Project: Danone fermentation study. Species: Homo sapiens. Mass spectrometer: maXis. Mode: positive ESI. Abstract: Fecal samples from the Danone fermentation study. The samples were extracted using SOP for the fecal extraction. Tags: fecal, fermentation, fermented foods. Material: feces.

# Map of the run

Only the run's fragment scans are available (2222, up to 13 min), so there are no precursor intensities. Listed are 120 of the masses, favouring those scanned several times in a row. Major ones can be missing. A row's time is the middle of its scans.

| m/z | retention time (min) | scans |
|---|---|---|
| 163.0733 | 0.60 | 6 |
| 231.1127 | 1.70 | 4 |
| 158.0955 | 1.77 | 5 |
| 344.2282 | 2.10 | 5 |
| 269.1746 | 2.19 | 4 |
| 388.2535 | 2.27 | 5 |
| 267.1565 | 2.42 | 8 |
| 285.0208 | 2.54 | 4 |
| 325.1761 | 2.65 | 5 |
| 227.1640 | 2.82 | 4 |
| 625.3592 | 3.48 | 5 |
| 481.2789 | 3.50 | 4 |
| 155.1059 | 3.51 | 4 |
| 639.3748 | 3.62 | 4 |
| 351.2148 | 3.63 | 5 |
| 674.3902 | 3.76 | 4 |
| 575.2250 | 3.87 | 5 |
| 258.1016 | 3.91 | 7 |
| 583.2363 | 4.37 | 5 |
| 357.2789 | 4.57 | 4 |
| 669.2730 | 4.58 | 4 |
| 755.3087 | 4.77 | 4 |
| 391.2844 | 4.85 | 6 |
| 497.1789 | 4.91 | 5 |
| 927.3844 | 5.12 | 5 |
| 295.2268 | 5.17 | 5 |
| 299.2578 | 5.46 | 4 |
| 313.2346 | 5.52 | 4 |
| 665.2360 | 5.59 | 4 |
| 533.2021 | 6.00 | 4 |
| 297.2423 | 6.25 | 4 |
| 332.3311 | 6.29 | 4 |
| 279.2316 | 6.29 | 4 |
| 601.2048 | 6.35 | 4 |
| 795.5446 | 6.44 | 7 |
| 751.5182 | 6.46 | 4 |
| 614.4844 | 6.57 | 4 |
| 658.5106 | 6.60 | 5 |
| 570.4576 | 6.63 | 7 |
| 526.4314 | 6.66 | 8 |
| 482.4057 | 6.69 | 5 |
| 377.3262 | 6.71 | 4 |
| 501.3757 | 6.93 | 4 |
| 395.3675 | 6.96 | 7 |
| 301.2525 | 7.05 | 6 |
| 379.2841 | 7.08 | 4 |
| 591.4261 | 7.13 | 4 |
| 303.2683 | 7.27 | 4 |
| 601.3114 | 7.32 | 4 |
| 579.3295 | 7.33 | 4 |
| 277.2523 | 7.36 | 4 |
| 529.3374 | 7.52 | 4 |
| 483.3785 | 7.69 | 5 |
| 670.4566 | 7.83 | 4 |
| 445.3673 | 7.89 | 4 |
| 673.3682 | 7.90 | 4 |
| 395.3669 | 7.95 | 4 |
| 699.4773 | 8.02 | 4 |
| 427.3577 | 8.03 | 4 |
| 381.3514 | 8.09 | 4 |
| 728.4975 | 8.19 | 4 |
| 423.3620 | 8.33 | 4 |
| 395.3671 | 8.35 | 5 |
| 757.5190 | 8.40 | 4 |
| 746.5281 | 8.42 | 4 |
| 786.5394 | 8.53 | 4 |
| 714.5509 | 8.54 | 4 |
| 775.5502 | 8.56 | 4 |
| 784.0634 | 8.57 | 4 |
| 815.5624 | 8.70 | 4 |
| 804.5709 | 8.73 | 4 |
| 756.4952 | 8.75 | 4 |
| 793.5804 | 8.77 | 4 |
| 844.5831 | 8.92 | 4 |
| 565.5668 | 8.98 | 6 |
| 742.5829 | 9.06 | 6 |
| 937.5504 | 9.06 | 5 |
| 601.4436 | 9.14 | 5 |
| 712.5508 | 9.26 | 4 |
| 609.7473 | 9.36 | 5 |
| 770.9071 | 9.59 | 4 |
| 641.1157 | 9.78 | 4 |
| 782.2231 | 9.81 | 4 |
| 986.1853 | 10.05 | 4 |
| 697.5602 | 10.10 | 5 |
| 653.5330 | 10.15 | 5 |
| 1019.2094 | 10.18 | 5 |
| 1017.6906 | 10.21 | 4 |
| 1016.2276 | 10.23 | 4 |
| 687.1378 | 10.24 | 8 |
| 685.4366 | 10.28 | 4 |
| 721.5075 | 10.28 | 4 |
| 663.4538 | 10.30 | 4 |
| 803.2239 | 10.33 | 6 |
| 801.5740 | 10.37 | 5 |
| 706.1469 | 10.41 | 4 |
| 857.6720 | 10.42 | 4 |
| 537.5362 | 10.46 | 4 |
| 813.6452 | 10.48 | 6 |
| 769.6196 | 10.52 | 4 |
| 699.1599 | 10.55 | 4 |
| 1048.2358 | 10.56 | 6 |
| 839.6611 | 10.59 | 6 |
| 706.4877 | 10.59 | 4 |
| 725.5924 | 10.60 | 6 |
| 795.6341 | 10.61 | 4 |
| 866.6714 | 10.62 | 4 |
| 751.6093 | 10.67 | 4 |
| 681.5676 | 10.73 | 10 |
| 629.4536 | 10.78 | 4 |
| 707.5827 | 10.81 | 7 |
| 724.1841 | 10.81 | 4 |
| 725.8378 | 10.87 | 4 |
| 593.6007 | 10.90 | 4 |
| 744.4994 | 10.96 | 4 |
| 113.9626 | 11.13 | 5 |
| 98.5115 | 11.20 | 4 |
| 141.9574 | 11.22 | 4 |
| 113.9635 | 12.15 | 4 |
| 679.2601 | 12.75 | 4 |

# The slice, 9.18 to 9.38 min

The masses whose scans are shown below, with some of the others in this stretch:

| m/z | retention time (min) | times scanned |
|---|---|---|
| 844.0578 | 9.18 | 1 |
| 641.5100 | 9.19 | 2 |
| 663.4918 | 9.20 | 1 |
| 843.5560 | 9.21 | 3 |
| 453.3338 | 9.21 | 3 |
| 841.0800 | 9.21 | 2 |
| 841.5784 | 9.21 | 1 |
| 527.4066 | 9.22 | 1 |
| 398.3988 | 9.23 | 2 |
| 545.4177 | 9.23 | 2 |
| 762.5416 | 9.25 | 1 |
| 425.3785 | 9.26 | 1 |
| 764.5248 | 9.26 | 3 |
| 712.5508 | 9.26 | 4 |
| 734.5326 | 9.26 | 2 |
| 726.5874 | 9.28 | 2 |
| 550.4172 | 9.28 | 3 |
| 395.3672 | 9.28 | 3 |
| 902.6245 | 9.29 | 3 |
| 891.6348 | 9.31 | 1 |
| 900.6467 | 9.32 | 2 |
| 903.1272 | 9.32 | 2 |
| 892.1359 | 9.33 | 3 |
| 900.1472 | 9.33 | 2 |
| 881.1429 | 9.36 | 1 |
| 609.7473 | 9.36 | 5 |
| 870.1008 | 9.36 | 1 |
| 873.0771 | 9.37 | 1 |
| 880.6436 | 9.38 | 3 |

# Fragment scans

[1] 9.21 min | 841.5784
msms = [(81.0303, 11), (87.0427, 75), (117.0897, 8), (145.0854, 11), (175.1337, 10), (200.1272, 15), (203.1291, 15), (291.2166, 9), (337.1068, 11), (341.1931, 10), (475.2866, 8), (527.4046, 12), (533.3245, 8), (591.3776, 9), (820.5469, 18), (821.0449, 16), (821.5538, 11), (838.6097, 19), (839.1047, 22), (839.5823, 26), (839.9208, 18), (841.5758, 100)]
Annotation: Fragments with one fitting formula: 145.0854 C7H13O3+, 87.0427 C4H7O2+.

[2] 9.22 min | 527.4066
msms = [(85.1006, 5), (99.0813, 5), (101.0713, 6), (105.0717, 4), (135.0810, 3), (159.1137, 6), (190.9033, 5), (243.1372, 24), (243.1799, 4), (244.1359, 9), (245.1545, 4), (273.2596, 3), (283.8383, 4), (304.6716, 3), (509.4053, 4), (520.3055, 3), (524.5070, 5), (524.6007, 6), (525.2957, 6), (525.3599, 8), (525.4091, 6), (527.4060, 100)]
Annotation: Fragments with one fitting formula: 85.1006 C6H13+.

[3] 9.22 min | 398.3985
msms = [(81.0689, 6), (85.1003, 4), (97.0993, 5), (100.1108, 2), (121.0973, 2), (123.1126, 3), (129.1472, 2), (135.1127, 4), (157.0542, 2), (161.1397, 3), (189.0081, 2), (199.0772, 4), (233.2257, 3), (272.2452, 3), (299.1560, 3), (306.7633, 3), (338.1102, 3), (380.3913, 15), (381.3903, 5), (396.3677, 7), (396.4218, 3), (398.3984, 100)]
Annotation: Best ion formula, uncertain: C25H52NO2+.

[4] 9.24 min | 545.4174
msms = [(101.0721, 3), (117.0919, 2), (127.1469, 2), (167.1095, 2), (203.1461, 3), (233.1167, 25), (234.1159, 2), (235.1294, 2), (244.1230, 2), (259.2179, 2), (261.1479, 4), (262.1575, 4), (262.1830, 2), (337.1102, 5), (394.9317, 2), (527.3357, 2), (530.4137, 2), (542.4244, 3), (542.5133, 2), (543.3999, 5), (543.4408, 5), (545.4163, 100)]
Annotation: Best ion formula, uncertain: C34H57O5+. A better scan would help confirm this.
Peak formulas, by exact mass:
m/z 545.4163 C34H57O5+ precursor
m/z 261.1479 C16H21O3+
m/z 233.1167 C14H17O3+
m/z 127.1469 C9H19+

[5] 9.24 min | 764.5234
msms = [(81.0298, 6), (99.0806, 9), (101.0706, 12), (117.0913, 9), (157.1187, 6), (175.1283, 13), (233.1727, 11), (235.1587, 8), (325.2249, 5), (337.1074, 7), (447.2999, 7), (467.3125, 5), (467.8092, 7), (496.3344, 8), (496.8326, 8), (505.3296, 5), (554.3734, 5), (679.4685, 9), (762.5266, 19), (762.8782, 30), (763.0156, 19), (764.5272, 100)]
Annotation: Fragments with one fitting formula: 101.0706 C4H9N2O+, 99.0806 C6H11O+.

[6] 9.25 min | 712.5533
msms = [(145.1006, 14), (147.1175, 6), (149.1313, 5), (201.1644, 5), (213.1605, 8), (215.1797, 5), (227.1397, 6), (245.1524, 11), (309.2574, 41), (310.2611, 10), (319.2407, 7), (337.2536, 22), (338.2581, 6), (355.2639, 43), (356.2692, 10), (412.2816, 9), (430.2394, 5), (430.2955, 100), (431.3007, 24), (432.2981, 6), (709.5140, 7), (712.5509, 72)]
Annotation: Best ion formula, uncertain: C44H74NO6+. A better scan would help confirm this.

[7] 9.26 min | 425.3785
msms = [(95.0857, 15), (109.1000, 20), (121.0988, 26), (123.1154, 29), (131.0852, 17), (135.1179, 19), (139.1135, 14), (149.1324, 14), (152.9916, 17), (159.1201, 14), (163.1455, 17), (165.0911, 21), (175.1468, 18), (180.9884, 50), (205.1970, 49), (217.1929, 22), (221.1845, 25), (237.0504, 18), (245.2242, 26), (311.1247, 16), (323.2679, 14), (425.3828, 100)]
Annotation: Fragments with one fitting formula: 149.1324 C11H17+, 131.0852 C10H11+, 123.1154 C9H15+, 109.1000 C8H13+, 95.0857 C7H11+.

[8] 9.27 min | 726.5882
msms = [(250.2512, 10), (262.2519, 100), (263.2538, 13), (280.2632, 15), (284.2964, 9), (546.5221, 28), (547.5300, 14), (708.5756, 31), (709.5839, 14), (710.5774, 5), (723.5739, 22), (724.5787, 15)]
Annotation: Tentatively the lipid HexCer 36:2;O2 (C42H79NO8, [M+H]+).
Peak formulas, by exact mass:
m/z 709.5839 C42H79NO7+•
m/z 708.5756 C42H78NO7+
m/z 546.5221 C36H68NO2+
m/z 280.2632 C18H34NO+
m/z 262.2519 C18H32N+
m/z 250.2512 C17H32N+

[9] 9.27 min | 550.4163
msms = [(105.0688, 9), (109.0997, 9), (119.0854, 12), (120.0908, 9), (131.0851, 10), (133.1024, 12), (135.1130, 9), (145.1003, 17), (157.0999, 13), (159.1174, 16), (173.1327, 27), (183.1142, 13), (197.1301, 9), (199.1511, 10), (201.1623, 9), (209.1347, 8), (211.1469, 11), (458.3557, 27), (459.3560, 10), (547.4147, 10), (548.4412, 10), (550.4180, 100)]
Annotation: Fragments with one fitting formula: 157.0999 C12H13+, 145.1003 C11H13+, 131.0851 C10H11+, 119.0854 C9H11+, 109.0997 C8H13+, 105.0688 C8H9+.

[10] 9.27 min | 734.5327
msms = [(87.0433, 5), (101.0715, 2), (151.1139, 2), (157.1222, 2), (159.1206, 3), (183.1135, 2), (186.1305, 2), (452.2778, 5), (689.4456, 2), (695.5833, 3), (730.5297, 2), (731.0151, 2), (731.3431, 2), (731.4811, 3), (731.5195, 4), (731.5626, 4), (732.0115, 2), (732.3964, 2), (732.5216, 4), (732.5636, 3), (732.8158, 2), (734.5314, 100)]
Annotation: Composition C44H73NNaO6+; not identified further. This ion alone may not settle the call.

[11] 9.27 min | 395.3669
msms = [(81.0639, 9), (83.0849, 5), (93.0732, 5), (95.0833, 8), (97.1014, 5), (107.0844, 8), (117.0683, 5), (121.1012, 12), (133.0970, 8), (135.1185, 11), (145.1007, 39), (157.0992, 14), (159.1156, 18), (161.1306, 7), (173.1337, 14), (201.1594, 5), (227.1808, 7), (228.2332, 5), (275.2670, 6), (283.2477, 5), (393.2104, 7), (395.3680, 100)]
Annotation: Fragments with one fitting formula: 159.1156 C12H15+, 145.1007 C11H13+, 121.1012 C9H13+, 107.0844 C8H11+, 97.1014 C7H13+, 83.0849 C6H11+.

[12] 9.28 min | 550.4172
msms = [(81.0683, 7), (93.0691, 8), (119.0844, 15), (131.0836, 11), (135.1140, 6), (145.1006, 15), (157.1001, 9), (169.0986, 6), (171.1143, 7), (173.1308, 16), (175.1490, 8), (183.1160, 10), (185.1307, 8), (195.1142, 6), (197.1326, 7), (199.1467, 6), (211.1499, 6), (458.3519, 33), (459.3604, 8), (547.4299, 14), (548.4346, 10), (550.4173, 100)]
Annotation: Fragments with one fitting formula: 173.1308 C13H17+, 157.1001 C12H13+, 145.1006 C11H13+, 119.0844 C9H11+, 93.0691 C7H9+.

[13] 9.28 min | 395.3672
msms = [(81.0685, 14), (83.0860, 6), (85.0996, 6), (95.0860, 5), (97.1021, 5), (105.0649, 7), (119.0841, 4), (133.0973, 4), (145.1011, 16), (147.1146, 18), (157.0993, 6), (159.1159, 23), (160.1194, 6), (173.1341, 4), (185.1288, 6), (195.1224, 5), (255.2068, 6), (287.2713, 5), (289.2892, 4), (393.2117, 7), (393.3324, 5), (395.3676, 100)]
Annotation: Fragments with one fitting formula: 159.1159 C12H15+, 145.1011 C11H13+, 119.0841 C9H11+, 105.0649 C3H9N2O2+.

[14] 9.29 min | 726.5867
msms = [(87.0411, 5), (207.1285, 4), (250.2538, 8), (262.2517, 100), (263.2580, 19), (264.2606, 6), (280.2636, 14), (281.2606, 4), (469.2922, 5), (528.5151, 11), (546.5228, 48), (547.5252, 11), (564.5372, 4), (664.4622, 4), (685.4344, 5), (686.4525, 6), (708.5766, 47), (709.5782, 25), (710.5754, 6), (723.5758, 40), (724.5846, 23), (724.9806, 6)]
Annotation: Tentatively the lipid HexCer 36:2;O2 (C42H79NO8, [M+H]+).
Peak formulas, by exact mass:
m/z 709.5782 C42H79NO7+•
m/z 708.5766 C42H78NO7+
m/z 546.5228 C36H68NO2+
m/z 262.2517 C18H32N+

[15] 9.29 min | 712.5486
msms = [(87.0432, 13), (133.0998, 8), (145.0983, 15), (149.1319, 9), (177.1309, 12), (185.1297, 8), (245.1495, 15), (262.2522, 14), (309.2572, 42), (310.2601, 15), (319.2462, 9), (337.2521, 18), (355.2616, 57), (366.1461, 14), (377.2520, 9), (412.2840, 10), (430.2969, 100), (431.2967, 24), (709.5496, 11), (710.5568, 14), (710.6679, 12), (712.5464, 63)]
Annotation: Likely formula C44H73NO6 ([M+H]+, ion C44H74NO6+).

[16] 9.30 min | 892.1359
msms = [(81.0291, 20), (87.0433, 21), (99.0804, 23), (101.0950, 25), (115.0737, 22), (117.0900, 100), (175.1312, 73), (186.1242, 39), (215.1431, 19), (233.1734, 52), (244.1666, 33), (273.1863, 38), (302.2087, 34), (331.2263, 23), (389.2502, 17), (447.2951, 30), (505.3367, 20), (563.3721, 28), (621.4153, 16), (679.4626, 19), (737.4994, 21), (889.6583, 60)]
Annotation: Fragments with one fitting formula: 99.0804 C6H11O+, 87.0433 C4H7O2+.

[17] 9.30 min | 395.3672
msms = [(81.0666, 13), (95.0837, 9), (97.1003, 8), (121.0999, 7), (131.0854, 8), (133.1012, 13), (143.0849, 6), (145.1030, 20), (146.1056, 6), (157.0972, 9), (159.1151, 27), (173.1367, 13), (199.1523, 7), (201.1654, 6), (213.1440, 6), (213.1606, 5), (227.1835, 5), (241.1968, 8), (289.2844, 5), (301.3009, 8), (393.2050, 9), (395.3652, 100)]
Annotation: Best ion formula, uncertain: C29H47+.

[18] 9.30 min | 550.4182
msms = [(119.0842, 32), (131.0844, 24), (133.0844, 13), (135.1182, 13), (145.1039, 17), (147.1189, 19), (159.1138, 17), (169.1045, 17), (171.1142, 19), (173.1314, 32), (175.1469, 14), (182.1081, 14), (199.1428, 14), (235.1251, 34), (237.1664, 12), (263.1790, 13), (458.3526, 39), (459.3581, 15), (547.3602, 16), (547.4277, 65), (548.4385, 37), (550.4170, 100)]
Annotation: Fragments with one fitting formula: 173.1314 C13H17+, 131.0844 C10H11+, 119.0842 C9H11+.

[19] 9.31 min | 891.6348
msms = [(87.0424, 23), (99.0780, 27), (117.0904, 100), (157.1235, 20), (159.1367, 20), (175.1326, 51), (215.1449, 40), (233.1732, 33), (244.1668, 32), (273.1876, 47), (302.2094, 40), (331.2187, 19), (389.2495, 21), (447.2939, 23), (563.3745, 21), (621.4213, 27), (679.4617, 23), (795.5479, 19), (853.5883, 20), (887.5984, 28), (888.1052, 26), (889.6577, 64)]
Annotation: Fragments with one fitting formula: 117.0904 C6H13O2+.

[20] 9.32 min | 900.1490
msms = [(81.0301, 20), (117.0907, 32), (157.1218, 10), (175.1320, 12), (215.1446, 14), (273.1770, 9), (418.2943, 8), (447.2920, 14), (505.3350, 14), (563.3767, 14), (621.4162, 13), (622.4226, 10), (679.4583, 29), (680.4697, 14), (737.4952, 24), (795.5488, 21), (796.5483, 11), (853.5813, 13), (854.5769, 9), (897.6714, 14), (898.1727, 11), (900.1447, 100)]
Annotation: Fragments with one fitting formula: 157.1218 C9H17O2+, 117.0907 C6H13O2+.

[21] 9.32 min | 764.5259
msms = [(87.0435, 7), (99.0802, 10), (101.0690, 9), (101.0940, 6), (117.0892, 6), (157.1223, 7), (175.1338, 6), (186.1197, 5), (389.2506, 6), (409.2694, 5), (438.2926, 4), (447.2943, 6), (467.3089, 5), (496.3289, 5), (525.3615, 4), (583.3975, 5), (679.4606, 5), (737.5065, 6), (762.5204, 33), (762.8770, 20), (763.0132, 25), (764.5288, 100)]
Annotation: Fragments with one fitting formula: 99.0802 C6H11O+, 87.0435 C4H7O2+.

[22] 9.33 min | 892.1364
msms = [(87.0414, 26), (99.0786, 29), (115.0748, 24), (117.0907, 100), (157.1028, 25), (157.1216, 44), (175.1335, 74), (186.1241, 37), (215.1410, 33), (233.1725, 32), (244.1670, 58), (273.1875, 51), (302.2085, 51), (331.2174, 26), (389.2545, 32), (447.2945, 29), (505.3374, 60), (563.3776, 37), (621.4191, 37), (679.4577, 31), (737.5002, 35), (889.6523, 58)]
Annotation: Fragments with one fitting formula: 157.1216 C9H17O2+, 117.0907 C6H13O2+, 115.0748 C6H11O2+.

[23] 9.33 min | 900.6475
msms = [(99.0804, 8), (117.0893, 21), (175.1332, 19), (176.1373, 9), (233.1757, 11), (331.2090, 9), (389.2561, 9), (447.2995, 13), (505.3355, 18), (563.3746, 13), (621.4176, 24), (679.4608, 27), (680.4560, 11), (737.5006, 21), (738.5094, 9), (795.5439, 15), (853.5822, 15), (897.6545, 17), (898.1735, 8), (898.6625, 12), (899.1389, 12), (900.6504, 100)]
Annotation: Fragments with one fitting formula: 99.0804 C6H11O+.

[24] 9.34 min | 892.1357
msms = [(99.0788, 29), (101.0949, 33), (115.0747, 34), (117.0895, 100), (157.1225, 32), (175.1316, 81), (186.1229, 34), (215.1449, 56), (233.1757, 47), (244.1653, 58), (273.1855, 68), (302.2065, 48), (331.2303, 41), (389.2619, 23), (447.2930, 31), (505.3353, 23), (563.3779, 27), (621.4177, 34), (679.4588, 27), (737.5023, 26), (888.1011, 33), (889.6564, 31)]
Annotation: Fragments with one fitting formula: 115.0747 C6H11O2+.

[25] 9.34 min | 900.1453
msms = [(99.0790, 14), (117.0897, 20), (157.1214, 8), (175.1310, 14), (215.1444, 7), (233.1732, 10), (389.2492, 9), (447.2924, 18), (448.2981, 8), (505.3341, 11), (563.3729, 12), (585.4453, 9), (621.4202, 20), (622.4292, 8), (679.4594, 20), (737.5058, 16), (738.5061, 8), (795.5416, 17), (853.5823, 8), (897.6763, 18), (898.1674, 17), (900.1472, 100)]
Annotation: Fragments with one fitting formula: 157.1214 C9H17O2+.

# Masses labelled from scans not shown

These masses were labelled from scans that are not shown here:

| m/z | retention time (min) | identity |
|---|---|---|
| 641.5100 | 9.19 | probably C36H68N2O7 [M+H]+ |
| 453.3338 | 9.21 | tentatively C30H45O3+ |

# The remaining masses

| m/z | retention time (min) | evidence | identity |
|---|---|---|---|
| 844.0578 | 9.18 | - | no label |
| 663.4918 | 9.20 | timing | probably [M+Na]+ of the molecule that gives 641.5100 (C36H68N2O7) |
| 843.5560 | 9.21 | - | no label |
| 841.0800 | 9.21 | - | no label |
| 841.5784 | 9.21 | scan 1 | no label |
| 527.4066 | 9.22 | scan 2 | no label |
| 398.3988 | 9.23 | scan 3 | tentatively C25H52NO2+ |
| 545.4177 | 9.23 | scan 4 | tentatively C34H57O5+ |
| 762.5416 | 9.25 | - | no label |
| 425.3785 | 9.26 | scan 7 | no label |
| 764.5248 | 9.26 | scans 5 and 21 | no label |
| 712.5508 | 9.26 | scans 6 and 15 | probably C44H73NO6 [M+H]+ |
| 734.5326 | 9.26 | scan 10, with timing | probably [M+Na]+ of the molecule that gives 712.5508 (C44H73NO6) |
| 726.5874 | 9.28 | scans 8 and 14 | tentatively HexCer 36:2;O2, C42H79NO8 [M+H]+ |
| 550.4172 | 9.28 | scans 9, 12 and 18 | no label |
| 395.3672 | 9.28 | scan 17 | tentatively C29H47+ |
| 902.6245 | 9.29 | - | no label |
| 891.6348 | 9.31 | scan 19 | no label |
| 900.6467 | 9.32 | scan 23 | no label |
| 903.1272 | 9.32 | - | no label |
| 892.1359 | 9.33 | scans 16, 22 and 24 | no label |
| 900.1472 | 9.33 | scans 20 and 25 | no label |
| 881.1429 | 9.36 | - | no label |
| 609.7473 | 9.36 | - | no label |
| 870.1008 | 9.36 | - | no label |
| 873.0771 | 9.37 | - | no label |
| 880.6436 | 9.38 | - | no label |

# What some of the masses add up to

- At 9.19 min, 2 masses probably come from one molecule, C36H68N2O7: 641.5100 [M+H]+ and 663.4918 [M+Na]+.
- At 9.26 min, 2 masses probably come from one molecule, C44H73NO6: 712.5508 [M+H]+ and 734.5326 [M+Na]+.